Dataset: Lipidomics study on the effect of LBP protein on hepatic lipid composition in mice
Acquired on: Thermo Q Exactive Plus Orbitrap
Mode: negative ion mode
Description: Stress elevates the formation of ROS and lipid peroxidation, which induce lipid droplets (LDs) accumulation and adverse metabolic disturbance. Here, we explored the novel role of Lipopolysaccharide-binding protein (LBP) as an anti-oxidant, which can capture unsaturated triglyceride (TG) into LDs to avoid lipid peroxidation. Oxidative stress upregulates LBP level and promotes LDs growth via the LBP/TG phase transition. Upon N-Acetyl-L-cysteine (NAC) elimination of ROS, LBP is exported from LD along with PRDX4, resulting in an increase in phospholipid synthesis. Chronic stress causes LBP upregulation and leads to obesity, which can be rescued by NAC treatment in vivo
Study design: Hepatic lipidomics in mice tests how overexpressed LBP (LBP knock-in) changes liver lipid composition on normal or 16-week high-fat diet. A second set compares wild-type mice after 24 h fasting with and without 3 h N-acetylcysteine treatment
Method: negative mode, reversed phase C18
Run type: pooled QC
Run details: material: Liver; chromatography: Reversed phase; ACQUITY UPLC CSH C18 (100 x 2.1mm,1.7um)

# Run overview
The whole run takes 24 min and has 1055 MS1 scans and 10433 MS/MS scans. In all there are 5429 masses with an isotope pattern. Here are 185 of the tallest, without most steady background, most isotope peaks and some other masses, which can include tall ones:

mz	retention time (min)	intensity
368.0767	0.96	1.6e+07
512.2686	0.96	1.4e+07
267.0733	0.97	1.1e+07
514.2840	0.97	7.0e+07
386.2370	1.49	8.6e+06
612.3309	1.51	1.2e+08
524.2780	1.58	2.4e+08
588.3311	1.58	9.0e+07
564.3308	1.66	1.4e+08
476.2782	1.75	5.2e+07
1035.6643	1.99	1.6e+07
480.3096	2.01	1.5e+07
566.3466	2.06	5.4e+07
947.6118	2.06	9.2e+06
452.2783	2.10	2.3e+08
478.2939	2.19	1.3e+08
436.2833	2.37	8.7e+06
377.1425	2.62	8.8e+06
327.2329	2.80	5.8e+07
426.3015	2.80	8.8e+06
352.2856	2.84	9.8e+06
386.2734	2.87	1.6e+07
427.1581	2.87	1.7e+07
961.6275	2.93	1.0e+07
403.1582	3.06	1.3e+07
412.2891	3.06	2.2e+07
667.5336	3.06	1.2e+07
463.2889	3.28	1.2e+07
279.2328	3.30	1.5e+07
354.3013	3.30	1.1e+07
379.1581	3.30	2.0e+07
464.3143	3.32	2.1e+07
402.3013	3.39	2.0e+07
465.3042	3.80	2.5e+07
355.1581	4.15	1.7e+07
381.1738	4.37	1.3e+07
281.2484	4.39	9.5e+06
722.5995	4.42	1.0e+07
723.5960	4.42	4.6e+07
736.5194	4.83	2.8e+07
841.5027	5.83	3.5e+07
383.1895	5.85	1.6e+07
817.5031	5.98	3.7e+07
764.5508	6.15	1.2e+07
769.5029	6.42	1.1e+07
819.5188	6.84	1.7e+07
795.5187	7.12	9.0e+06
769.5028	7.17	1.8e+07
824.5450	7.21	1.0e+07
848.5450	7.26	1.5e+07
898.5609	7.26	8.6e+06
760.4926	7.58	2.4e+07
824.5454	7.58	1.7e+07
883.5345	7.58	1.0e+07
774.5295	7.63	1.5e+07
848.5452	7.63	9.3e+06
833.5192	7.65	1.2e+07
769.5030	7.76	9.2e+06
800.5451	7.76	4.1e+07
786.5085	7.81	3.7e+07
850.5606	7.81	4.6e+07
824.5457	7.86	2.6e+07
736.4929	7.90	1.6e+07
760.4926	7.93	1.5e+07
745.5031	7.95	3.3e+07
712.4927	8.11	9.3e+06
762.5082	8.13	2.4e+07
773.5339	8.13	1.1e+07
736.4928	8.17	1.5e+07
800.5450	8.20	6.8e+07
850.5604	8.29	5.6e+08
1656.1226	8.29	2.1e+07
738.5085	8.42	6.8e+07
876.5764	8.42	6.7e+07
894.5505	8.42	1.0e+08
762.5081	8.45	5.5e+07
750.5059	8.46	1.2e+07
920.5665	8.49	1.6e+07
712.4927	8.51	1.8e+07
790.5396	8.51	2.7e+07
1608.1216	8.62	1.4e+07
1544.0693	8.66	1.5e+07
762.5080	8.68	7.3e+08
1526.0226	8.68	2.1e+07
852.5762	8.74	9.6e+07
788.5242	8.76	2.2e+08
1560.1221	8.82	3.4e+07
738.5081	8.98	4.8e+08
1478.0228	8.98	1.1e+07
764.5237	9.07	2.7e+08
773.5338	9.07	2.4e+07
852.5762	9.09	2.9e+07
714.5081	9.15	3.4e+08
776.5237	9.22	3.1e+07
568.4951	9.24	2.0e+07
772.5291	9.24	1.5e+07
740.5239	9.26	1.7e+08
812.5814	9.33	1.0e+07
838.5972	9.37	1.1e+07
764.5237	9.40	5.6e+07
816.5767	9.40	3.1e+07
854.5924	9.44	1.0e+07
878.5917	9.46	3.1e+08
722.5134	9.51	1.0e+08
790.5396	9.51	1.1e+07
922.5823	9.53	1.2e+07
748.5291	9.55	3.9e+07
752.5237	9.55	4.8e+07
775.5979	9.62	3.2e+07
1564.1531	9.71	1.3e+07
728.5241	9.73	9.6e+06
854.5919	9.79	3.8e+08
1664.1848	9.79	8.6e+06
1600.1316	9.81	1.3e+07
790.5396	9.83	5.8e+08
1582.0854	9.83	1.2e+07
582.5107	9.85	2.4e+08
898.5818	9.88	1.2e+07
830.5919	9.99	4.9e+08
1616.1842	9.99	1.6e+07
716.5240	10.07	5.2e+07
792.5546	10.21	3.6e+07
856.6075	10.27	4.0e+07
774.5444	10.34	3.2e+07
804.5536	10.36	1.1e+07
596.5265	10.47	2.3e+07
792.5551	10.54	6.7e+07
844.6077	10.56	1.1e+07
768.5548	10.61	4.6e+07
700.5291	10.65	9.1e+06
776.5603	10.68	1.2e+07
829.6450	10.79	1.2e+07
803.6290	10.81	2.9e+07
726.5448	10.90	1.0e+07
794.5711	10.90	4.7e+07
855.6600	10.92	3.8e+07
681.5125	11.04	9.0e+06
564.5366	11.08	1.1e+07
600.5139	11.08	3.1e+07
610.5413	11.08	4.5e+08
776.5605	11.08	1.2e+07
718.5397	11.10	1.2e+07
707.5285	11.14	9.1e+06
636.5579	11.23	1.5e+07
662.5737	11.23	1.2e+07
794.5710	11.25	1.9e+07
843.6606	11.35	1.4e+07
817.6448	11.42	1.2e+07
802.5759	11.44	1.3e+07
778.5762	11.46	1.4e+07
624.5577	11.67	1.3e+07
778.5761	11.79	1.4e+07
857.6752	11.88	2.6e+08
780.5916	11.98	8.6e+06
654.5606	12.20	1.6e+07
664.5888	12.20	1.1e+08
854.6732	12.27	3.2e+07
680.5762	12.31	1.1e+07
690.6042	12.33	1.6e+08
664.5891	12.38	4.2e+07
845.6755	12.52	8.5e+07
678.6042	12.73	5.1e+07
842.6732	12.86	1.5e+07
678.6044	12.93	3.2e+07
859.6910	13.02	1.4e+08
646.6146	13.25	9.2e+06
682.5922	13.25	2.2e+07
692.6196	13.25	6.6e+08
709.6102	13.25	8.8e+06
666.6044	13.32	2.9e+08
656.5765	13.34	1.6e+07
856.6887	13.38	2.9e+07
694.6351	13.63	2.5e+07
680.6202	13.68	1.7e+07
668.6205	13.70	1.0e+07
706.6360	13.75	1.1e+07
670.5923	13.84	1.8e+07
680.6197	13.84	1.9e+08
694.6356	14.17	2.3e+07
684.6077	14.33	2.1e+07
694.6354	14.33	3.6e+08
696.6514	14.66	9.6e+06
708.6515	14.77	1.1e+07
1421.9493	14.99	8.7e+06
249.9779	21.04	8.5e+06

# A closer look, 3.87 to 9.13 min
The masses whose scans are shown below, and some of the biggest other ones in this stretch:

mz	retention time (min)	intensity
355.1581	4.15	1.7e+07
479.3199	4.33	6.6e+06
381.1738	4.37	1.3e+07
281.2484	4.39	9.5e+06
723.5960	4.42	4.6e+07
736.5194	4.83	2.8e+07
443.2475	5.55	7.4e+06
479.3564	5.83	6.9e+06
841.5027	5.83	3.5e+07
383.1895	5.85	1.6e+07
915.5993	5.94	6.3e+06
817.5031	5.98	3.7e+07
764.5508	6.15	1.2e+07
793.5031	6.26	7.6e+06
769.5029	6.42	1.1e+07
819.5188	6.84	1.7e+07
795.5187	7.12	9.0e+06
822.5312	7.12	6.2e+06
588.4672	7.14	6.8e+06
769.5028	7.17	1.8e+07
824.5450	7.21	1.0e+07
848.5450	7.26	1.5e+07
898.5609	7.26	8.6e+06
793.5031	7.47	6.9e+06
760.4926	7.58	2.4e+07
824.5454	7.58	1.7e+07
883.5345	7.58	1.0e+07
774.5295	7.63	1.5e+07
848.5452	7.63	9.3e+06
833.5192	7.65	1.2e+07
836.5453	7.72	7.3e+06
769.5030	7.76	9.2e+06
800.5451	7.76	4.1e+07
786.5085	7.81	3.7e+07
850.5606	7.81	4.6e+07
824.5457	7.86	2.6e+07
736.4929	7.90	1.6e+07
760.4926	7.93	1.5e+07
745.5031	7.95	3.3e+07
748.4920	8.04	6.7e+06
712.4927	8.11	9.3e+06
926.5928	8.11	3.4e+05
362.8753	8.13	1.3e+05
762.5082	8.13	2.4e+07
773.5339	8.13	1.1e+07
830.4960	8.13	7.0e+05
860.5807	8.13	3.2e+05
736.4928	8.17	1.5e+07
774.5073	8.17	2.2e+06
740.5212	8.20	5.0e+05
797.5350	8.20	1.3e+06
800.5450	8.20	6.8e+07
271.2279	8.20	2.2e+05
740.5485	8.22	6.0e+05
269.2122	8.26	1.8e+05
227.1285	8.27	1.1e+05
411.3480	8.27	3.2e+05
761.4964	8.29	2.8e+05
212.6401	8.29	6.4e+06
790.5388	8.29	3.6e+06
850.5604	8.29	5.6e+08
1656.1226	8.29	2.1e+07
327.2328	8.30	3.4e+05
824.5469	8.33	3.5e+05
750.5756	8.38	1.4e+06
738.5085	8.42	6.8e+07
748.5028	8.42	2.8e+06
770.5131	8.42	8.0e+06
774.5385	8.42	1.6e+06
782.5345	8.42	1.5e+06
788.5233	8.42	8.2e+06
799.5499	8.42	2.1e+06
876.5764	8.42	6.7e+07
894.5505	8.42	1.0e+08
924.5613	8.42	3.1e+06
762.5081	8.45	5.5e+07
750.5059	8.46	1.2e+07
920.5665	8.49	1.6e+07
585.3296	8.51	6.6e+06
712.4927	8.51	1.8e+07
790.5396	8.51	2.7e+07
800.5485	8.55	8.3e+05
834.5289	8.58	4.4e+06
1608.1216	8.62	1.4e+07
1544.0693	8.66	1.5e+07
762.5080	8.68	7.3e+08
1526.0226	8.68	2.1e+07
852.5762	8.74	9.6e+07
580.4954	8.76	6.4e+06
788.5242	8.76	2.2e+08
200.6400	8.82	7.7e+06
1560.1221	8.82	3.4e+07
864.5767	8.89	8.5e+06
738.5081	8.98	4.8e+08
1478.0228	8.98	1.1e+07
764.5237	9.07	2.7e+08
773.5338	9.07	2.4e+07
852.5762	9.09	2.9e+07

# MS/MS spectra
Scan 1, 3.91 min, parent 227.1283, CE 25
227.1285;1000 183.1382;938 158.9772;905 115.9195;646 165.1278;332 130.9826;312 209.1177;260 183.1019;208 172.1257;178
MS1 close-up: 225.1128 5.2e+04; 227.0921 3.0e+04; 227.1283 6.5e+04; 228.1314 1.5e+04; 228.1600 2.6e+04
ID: Tentatively the lipid FA 12:2;O2 (C12H20O4, [M-H]-).

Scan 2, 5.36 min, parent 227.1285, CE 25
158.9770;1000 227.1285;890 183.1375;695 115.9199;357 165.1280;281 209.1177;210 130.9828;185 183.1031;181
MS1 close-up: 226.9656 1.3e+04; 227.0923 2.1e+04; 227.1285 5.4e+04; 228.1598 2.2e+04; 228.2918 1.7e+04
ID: Ion formula C12H19O4-; adduct and structure open. The spectrum may be mixed.

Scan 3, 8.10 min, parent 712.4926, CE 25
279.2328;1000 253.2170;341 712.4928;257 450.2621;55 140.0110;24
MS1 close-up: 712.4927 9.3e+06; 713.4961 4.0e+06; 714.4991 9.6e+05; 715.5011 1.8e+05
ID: PE 16:1_18:2, C39H72NO8P, [M-H]-; phosphatidylethanolamine by its class-specific fragments.
Annotated peaks:
- 253.2170 C16H29O2-
- 279.2328 C18H31O2-
- 450.2621 C21H41NO7P-
- 712.4928 precursor

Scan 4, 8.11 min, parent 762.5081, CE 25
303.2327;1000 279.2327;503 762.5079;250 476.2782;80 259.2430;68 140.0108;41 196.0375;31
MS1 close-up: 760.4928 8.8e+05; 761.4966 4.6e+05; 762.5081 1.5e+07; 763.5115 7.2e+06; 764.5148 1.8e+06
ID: The fragments point to phosphatidylethanolamine: PE 18:2_20:4, C43H74NO8P, [M-H]-.
Annotated peaks:
- 140.0108 C2H7NO4P-
- 259.2430 C19H31-
- 279.2327 C18H31O2-
- 303.2327 C20H31O2-
- 476.2782 C23H43NO7P-
- 762.5079 precursor

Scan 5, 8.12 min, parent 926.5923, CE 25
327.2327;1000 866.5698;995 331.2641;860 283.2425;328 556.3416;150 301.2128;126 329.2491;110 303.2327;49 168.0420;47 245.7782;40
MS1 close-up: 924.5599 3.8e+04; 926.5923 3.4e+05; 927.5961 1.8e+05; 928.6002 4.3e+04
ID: Level 3: PC 22:4_22:6 | C52H84NO8P | [M+HCOO]-. Chain lengths come from the fragments; sn-positions and double-bond positions are open.
Annotated peaks:
- 283.2425 C21H31-
- 303.2327 C20H31O2-
- 327.2327 C22H31O2-
- 329.2491 C22H33O2-
- 331.2641 C22H35O2-
- 866.5698 C51H81NO8P- (loss of C2H4O2)

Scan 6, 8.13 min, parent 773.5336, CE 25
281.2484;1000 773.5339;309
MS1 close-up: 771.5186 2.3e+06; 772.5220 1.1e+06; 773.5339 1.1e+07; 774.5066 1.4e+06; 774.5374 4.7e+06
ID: Ion C42H78O10P-, likely [M-H]- of C42H79O10P; structure open.
Annotated peaks:
- 281.2484 C18H33O2-
- 773.5339 precursor

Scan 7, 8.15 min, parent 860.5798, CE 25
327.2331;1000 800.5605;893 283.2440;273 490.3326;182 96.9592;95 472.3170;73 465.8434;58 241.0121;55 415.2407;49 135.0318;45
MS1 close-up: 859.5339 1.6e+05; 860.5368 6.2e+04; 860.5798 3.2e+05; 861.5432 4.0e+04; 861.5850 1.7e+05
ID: [M+HCOO]- of PC O-40:8, C48H82NO7P.
Annotated peaks:
- 241.0121 C6H10O8P-
- 327.2331 C22H31O2-
- 415.2407 C25H36O3P-
- 490.3326 C32H44NO3-
- 800.5605 C47H79NO7P- (loss of C2H4O2)

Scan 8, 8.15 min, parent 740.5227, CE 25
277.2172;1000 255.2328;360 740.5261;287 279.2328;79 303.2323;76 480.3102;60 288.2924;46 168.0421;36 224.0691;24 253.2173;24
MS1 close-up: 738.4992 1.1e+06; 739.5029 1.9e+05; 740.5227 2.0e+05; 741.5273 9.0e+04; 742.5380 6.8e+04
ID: Ion C41H75NO8P-, likely [M-H]- of C41H76NO8P; structure open. Class: Glycerophospholipids.
Annotated peaks:
- 255.2328 C16H31O2-
- 277.2172 C18H29O2-
- 279.2328 C18H31O2-
- 303.2323 C20H31O2-
- 480.3102 C23H47NO7P-
- 740.5261 precursor
Candidates for C41H76NO8P [M-H]-, with the chance of each:
- 0.19 CCC=CCC=CCC=CCCCCCCCC(=O)OCC(COP(=O)(O)OCCN(C)C)OC(=O)CCCCCCCCCCCCCCC
- 0.18 CCC=CCC=CCC=CCCCCCCCC(=O)OC(COC(=O)CCCCCCCCCCCCCCC)COP(=O)(O)OCCN(C)C
- 0.63 something else

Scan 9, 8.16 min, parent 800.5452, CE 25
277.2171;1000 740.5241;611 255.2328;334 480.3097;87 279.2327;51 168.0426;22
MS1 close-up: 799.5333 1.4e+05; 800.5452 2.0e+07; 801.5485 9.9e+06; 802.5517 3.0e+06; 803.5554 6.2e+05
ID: Level 3: PC 16:0_18:3 | C42H78NO8P | [M+HCOO]-.
Annotated peaks:
- 255.2328 C16H31O2-
- 277.2171 C18H29O2-
- 279.2327 C18H31O2-
- 480.3097 C23H47NO7P-
- 740.5241 C41H75NO8P- (loss of C2H4O2)

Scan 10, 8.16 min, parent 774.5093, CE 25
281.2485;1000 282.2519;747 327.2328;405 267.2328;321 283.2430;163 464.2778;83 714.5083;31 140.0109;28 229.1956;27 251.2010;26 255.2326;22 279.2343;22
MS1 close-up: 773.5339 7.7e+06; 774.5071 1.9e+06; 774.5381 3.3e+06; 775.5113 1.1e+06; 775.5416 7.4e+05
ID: Ion C44H73NO8P-, likely [M-H]- of C44H74NO8P; structure open.
Annotated peaks:
- 267.2328 C17H31O2-
- 281.2485 C18H33O2-
- 283.2430 C21H31-
- 327.2328 C22H31O2-
- 464.2778 C22H43NO7P-

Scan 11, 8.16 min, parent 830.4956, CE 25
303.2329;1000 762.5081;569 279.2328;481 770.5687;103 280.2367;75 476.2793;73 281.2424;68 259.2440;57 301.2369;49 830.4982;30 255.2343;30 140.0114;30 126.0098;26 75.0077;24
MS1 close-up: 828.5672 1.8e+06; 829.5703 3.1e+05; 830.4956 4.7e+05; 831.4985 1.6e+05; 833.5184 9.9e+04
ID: Comes out with scan 4, and together they fit one molecule, C43H74NO8P, as [M-H]- there and [M-H+HCOONa]- here. Going by this scan only: [M+Na-2H]- of PS 38:5, C44H76NO10P. This ion alone may not settle the call.
Annotated peaks:
- 279.2328 C18H31O2-
- 303.2329 C20H31O2-
- 762.5081 C43H73NO8P- (loss of CHNaO2)
- 830.4982 precursor

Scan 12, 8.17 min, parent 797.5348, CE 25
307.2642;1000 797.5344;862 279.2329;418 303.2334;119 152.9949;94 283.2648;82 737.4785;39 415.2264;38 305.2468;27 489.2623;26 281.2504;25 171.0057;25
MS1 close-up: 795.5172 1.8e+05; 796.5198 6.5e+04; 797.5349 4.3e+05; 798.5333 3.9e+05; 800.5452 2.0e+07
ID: phosphatidylglycerol (or its isomer BMP); PG 18:2_20:2; C44H79O10P; [M-H]-. Chain lengths come from the fragments; sn-positions and double-bond positions are open.
Annotated peaks:
- 152.9949 C3H6O5P-
- 279.2329 C18H31O2-
- 283.2648 C18H35O2-
- 303.2334 C20H31O2-
- 307.2642 C20H35O2-
- 797.5344 precursor

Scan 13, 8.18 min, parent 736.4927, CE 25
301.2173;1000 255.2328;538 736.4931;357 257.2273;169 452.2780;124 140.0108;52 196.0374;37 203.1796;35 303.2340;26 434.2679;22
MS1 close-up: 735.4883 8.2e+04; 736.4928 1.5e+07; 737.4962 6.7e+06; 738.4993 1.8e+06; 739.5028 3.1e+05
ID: Fragments are those of a phosphatidylethanolamine. Mass fits PE 16:0_20:5, C41H72NO8P, as [M-H]-.
Annotated peaks:
- 140.0108 C2H7NO4P-
- 255.2328 C16H31O2-
- 257.2273 C19H29-
- 301.2173 C20H29O2-
- 452.2780 C21H43NO7P-
- 736.4931 precursor

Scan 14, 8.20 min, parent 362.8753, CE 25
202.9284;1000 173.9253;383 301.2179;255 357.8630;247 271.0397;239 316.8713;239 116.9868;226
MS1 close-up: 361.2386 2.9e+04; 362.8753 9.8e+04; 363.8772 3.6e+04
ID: Likely inorganic or metal-containing ion.

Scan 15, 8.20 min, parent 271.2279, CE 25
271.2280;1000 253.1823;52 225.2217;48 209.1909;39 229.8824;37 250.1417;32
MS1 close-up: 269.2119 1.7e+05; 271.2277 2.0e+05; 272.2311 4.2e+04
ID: Ion formula C16H31O3-; adduct and structure open.

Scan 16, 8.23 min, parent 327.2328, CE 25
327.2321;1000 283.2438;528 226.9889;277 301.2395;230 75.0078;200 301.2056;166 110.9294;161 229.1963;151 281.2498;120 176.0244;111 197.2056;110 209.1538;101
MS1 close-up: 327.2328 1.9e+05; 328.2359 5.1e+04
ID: Ion formula C22H31O2-; adduct and structure open. Possibly formed in the source.

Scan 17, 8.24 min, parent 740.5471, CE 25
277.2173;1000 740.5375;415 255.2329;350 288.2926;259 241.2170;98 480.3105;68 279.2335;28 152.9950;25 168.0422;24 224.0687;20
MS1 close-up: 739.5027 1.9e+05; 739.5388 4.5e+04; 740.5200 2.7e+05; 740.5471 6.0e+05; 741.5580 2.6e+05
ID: Ranked ion formulas (unconfirmed): C45H74NO7-, score 0.73; C38H79NO10P-, score 0.24. If right, neutral C45H75NO7, [M-H]-. If C45H74NO7-: assigned ions: 480.3105 C30H42NO4-, 277.2173 C18H29O2-, 255.2329 C16H31O2-, 241.2170 C15H29O2-.

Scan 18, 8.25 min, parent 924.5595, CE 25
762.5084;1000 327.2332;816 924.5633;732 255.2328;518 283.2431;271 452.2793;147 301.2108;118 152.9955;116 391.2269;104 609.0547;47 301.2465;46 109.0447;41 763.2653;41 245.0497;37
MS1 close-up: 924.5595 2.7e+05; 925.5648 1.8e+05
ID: Tentatively CCC=CCC=CCC=CCC=CCC=CCC=CCCC(=O)OC(COC(=O)CCCCCCCCCCCCCCC)COP(=O)(O)OCCNCC1(O)OCC(O)C(O)C1O or a related isomer (C49H84NO13P, [M-H]-).
Annotated peaks:
- 152.9955 C3H6O5P-
- 255.2328 C16H31O2-
- 283.2431 C21H31-
- 327.2332 C22H31O2-
- 391.2269 C26H31O3-
- 452.2793 C28H38NO4-
- 762.5084 C43H73NO8P-
- 924.5633 precursor

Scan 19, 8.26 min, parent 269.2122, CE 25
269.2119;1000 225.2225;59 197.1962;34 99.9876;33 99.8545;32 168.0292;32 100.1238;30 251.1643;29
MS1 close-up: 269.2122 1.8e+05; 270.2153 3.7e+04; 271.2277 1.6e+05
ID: Ion formula C16H29O3-; adduct and structure open. A better scan would help confirm this.

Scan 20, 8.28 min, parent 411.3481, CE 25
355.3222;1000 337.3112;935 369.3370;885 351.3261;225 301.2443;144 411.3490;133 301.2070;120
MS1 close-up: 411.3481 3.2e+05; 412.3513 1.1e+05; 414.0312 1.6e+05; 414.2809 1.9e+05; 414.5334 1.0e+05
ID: Ion formula C25H47O4-; adduct and structure open.
Annotated peaks:
- 337.3112 C22H41O2- (loss of C3H6O2)
- 351.3261 C23H43O2- (loss of C2H4O2)
- 355.3222 C22H43O3- (loss of C3H4O)
- 369.3370 C23H45O3- (loss of C2H2O)
- 411.3490 precursor

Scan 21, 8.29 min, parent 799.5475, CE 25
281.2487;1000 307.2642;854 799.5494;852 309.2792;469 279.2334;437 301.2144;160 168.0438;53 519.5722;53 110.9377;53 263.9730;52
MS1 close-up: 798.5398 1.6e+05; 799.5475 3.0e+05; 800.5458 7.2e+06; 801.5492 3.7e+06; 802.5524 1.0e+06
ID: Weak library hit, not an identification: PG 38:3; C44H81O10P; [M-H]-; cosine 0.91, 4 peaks.

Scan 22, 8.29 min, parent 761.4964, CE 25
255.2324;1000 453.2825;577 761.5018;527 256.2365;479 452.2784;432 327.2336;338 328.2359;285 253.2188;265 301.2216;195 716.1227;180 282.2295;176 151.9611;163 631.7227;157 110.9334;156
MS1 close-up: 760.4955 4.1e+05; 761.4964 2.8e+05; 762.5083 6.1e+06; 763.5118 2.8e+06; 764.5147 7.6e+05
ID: Ion formula C43H71NO8P-; adduct and structure open. What was isolated is the M+1 isotope of that ion.

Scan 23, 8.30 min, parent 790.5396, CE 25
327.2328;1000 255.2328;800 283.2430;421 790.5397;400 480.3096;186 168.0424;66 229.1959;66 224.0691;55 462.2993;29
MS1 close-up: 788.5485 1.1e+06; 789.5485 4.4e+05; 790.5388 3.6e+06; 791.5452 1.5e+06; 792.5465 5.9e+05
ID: Ion formula C45H77NO8P-; adduct and structure open. Class: Glycerophospholipids.
Annotated peaks:
- 168.0424 C4H11NO4P-
- 224.0691 C7H15NO5P-
- 229.1959 C17H25-
- 255.2328 C16H31O2-
- 283.2430 C21H31-
- 327.2328 C22H31O2-
- 480.3096 C23H47NO7P-
- 790.5397 precursor

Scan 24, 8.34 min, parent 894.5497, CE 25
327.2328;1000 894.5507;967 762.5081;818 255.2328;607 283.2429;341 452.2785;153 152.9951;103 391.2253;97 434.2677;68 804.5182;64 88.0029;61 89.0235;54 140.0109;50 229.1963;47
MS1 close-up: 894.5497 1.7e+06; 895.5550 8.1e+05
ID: Ion C48H81NO12P-, likely [M-H]- of C48H82NO12P; structure open. Class: Glycerophospholipids.
Annotated peaks:
- 88.0029 C2H2NO3-
- 89.0235 C3H5O3-
- 140.0109 C2H7NO4P-
- 152.9951 C3H6O5P-
- 229.1963 C17H25-
- 255.2328 C16H31O2-
- 283.2429 C21H31-
- 327.2328 C22H31O2-
- 391.2253 C19H36O6P-
- 434.2677 C21H41NO6P-
- 452.2785 C21H43NO7P-
- 762.5081 C43H73NO8P-
- 804.5182 C45H75NO9P- (loss of C3H6O3)
- 894.5507 precursor

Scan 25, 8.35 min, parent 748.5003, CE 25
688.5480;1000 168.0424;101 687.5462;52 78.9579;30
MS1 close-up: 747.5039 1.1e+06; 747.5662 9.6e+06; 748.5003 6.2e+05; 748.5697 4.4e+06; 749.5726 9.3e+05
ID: Ion formula probably C43H72O8P-. What was isolated is the M+1 isotope of that ion. The spectrum may be mixed.

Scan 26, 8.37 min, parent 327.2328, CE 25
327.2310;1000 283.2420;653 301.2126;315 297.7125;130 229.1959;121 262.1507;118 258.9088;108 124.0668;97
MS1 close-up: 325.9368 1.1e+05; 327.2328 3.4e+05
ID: Ion C22H31O2-, likely [M-H]- of C22H32O2; structure open. A better scan would help confirm this.
Annotated peaks:
- 229.1959 C17H25- (loss of C5H6O2)
- 283.2420 C21H31- (loss of CO2)
- 327.2310 precursor

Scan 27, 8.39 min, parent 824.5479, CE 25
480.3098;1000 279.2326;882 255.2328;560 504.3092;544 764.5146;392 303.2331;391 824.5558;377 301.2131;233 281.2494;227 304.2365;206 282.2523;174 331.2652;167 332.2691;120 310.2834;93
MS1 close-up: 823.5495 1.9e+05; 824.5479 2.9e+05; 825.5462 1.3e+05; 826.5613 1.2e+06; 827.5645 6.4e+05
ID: Likely the lipid PC 36:5 (C44H78NO8P, [M+HCOO]-). A better scan would help confirm this.
Annotated peaks:
- 255.2328 C16H31O2-
- 279.2326 C18H31O2-
- 303.2331 C20H31O2-
- 480.3098 C23H47NO7P-
- 504.3092 C25H47NO7P-

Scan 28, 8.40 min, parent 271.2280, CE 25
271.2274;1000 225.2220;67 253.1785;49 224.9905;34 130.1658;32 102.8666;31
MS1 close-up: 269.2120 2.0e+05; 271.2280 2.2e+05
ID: Ion formula C16H31O3-; adduct and structure open.

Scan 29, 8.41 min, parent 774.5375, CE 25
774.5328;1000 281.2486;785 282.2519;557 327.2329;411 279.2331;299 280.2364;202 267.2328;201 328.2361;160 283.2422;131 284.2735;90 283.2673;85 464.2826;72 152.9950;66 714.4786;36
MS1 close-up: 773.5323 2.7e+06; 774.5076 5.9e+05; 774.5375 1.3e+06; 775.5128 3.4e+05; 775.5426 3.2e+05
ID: Ion formula probably C42H78O10P-.

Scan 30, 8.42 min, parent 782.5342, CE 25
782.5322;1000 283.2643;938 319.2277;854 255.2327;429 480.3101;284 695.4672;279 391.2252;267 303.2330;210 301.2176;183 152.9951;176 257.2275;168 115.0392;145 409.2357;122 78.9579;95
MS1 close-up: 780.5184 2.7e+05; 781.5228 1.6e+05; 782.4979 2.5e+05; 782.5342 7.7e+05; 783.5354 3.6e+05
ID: Ion C43H77NO9P-, likely [M-H]- of C43H78NO9P; structure open.
Annotated peaks:
- 115.0392 C5H7O3-
- 152.9951 C3H6O5P-
- 255.2327 C16H31O2-
- 257.2275 C19H29-
- 283.2643 C18H35O2-
- 301.2176 C20H29O2-
- 303.2330 C20H31O2-
- 319.2277 C20H31O3-
- 391.2252 C19H36O6P-
- 409.2357 C19H38O7P-
- 480.3101 C23H47NO7P-
- 695.4672 C42H66NO5P-•
- 782.5322 precursor

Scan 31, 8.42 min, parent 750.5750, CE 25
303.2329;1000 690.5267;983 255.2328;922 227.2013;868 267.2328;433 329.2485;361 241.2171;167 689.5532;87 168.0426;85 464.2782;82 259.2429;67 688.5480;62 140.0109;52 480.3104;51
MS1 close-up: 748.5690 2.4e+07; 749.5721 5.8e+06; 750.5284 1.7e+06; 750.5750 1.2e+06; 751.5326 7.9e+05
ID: Ranked ion formulas (unconfirmed): C40H80NO11-, score 0.61. If C40H80NO11-: assigned product ions: 329.2485 C22H33O2-, 303.2329 C20H31O2-, 267.2328 C17H31O2-, 259.2429 C19H31-, 255.2328 C16H31O2-, 241.2171 C15H29O2-, 227.2013 C14H27O2-. The spectrum may be mixed.

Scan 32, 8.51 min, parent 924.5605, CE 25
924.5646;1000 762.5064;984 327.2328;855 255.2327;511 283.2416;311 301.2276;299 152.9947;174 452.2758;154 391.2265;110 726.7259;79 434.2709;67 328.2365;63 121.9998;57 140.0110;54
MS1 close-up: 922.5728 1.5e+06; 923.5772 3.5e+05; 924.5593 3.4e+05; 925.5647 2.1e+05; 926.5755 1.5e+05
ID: Tentatively CCC=CCC=CCC=CCC=CCC=CCC=CCCC(=O)OC(COC(=O)CCCCCCCCCCCCCCC)COP(=O)(O)OCCNCC1(O)OCC(O)C(O)C1O or a related isomer (C49H84NO13P, [M-H]-).
Annotated peaks:
- 140.0110 C2H7NO4P-
- 152.9947 C3H6O5P-
- 255.2327 C16H31O2-
- 327.2328 C22H31O2-
- 391.2265 C26H31O3-
- 434.2709 C28H36NO3-
- 762.5064 C43H73NO8P-
- 924.5646 precursor

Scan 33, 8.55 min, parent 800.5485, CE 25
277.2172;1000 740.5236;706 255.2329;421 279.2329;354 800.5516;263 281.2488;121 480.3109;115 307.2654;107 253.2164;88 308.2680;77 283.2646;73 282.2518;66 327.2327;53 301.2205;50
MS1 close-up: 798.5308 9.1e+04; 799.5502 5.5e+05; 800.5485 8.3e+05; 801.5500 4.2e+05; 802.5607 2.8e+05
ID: Ion C43H79NO10P-, likely [M+HCOO]- of C42H78NO8P; structure open.
Annotated peaks:
- 253.2164 C16H29O2-
- 255.2329 C16H31O2-
- 277.2172 C18H29O2-
- 279.2329 C18H31O2-
- 281.2488 C18H33O2-
- 283.2646 C18H35O2-
- 327.2327 C22H31O2-
- 740.5236 C41H75NO8P- (loss of C2H4O2)
- 800.5516 precursor

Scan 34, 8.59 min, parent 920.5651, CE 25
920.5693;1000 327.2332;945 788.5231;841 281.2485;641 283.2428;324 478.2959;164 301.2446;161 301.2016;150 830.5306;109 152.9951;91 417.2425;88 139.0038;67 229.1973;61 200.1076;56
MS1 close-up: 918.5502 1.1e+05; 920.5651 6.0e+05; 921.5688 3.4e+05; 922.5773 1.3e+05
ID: Ion formula probably C50H83NO12P-.
Annotated peaks:
- 152.9951 C3H6O5P-
- 200.1076 C13H14NO-
- 281.2485 C18H33O2-
- 283.2428 C21H31-
- 301.2016 C16H29O5-
- 327.2332 C22H31O2-
- 417.2425 C28H33O3-
- 478.2959 C30H40NO4-
- 788.5231 C45H75NO8P-
- 830.5306 C44H79O12P-•
- 920.5693 precursor

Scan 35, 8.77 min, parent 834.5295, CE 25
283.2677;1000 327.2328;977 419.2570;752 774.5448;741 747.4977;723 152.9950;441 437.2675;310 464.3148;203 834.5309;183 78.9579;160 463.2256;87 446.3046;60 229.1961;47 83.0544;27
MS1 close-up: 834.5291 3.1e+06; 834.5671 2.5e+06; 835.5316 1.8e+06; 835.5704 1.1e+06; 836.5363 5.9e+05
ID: Ion formula C46H77NO10P-; adduct and structure open.
Annotated peaks:
- 152.9950 C3H6O5P-
- 229.1961 C17H25-
- 327.2328 C22H31O2-
- 419.2570 C21H40O6P-
- 437.2675 C21H42O7P-
- 446.3046 C23H45NO5P-
- 463.2256 C25H36O6P-
- 464.3148 C23H47NO6P-
- 747.4977 C43H72O8P- (loss of C3H5NO2)
- 834.5309 precursor

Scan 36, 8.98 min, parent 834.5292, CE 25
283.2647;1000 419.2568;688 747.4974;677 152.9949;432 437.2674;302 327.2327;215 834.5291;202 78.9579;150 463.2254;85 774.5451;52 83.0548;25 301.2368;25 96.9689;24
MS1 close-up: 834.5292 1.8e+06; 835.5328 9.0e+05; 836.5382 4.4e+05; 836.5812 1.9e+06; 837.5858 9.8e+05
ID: Level 3: PS 18:0_22:6 | C46H78NO10P | [M-H]-.
Annotated peaks:
- 152.9949 C3H6O5P-
- 283.2647 C18H35O2-
- 327.2327 C22H31O2-
- 419.2568 C21H40O6P-
- 437.2674 C21H42O7P-
- 463.2254 C25H36O6P-
- 747.4974 C43H72O8P- (loss of C3H5NO2)
- 834.5291 precursor

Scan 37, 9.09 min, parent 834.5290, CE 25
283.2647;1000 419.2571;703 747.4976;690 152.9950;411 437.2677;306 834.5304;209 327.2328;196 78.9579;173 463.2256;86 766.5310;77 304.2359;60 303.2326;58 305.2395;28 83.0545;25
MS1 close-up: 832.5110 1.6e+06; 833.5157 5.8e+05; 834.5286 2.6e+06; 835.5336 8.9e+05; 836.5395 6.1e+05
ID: The fragments point to phosphatidylserine: PS 18:0_22:6, C46H78NO10P, [M-H]-.
Annotated peaks:
- 152.9950 C3H6O5P-
- 283.2647 C18H35O2-
- 303.2326 C20H31O2-
- 327.2328 C22H31O2-
- 419.2571 C21H40O6P-
- 437.2677 C21H42O7P-
- 463.2256 C25H36O6P-
- 747.4976 C43H72O8P- (loss of C3H5NO2)
- 834.5304 precursor

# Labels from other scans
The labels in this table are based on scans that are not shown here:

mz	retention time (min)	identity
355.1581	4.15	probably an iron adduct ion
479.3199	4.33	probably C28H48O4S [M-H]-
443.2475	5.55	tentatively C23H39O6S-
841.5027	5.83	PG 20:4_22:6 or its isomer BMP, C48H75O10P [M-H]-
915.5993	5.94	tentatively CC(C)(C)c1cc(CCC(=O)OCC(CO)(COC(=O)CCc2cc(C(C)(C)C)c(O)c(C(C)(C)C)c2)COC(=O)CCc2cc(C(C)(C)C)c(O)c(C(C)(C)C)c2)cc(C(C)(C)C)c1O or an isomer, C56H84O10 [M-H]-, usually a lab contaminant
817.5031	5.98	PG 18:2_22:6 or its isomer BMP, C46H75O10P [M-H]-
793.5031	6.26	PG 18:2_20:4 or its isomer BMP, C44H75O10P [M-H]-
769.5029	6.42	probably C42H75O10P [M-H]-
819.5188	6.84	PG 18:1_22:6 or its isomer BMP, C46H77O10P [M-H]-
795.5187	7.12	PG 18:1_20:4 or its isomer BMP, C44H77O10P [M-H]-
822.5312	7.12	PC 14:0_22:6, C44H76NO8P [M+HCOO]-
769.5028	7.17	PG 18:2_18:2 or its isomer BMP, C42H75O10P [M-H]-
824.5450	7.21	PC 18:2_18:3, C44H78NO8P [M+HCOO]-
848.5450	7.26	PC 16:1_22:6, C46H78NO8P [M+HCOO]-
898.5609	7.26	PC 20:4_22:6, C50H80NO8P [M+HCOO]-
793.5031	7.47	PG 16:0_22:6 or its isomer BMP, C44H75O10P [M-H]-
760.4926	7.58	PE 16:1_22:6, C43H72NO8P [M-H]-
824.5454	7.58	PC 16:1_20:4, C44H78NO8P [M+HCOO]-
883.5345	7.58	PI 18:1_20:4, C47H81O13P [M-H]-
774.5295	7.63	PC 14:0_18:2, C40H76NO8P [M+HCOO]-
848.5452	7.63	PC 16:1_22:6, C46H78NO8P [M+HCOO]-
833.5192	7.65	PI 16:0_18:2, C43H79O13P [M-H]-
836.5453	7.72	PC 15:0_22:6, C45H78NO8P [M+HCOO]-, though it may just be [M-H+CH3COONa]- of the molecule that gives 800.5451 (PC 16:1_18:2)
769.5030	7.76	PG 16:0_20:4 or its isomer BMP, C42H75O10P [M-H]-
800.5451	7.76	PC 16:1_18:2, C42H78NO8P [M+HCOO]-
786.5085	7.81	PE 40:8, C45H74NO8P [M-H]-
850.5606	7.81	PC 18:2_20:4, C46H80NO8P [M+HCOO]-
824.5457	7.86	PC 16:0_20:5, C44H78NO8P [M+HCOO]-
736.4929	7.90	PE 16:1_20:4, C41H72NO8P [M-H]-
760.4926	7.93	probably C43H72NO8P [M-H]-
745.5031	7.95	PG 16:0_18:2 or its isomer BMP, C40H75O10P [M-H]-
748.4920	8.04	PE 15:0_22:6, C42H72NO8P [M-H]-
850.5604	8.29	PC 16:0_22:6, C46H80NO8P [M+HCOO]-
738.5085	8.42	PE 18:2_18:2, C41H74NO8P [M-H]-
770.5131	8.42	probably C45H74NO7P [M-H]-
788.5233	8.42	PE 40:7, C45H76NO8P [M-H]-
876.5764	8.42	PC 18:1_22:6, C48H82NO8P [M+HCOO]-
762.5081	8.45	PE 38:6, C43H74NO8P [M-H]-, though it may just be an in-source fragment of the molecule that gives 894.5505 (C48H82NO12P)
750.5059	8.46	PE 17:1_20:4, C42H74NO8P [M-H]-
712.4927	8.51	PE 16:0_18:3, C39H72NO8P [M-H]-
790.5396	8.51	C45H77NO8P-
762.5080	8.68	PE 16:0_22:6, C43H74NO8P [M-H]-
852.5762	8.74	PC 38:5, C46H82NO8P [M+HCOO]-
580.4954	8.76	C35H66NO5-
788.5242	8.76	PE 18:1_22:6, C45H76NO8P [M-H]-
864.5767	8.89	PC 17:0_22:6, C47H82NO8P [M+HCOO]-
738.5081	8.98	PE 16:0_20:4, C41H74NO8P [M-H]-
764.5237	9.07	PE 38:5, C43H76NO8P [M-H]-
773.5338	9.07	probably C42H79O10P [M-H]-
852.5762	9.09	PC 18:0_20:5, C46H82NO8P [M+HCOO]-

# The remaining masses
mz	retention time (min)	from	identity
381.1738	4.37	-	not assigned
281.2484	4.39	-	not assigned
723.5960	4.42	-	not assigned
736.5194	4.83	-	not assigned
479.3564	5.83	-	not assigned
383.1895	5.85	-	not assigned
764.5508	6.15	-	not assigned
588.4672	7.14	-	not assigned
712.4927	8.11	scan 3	PE 16:1_18:2, C39H72NO8P [M-H]-
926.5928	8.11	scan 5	PC 22:4_22:6, C52H84NO8P [M+HCOO]-
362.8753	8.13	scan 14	probably an inorganic or metal-containing ion
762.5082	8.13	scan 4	PE 18:2_20:4, C43H74NO8P [M-H]-
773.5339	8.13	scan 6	probably C42H79O10P [M-H]-
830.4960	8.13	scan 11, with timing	likely PS 38:5, C44H76NO10P [M+Na-2H]-, though it may just be [M-H+HCOONa]- of the molecule that gives 762.5082 (PE 18:2_20:4)
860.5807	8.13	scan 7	PC O-40:8, C48H82NO7P [M+HCOO]-
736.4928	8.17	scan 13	PE 16:0_20:5, C41H72NO8P [M-H]-
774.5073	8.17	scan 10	probably C44H74NO8P [M-H]-
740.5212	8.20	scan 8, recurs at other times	probably C41H76NO8P [M-H]- (perhaps background, or a peak's tail)
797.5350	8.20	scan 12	PG 18:2_20:2 or its isomer BMP, C44H79O10P [M-H]-
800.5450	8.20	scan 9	PC 16:0_18:3, C42H78NO8P [M+HCOO]-
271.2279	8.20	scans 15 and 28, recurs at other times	probably C16H31O3- (perhaps background, or a peak's tail)
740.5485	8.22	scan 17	not assigned
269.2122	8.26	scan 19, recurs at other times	probably C16H29O3- (perhaps background, or a peak's tail)
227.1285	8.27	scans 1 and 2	tentatively FA 12:2;O2, C12H20O4 [M-H]-
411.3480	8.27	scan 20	C25H47O4-
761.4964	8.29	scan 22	perhaps an isotope peak of C43H71NO8P-
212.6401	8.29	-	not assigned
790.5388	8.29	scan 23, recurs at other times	C45H77NO8P- (perhaps background, or a peak's tail)
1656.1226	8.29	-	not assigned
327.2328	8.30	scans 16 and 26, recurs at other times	probably C22H32O2 [M-H]- (perhaps background, or a peak's tail)
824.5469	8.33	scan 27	likely PC 36:5, C44H78NO8P [M+HCOO]-
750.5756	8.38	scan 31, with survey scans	probably an isotope peak of 747.5663
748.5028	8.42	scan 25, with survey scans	probably an isotope peak of 747.4998
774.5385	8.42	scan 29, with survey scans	probably an isotope peak of 773.5331
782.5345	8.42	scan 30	probably C43H78NO9P [M-H]-
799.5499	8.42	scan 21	not assigned
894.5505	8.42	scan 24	probably C48H82NO12P [M-H]-
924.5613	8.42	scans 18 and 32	tentatively CCC=CCC=CCC=CCC=CCC=CCC=CCCC(=O)OC(COC(=O)CCCCCCCCCCCCCCC)COP(=O)(O)OCCNCC1(O)OCC(O)C(O)C1O or an isomer, C49H84NO13P [M-H]-
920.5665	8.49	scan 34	tentatively C50H83NO12P-
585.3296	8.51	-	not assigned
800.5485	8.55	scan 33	probably C42H78NO8P [M+HCOO]-
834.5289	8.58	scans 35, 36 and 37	PS 18:0_22:6, C46H78NO10P [M-H]-
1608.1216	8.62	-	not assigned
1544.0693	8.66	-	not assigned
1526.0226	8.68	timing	probably [2M-H]- of the molecule that gives 762.5080 (PE 16:0_22:6)
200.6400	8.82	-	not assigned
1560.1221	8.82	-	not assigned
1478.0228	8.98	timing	probably [2M-H]- of the molecule that gives 738.5081 (PE 16:0_20:4)

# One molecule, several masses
- At 8.68 min, 2 masses probably come from one molecule, PE 16:0_22:6 (C43H74NO8P): 762.5080 [M-H]- and 1526.0226 [2M-H]-.
- At 8.98 min, 2 masses probably come from one molecule, PE 16:0_20:4 (C41H74NO8P): 738.5081 [M-H]- and 1478.0228 [2M-H]-.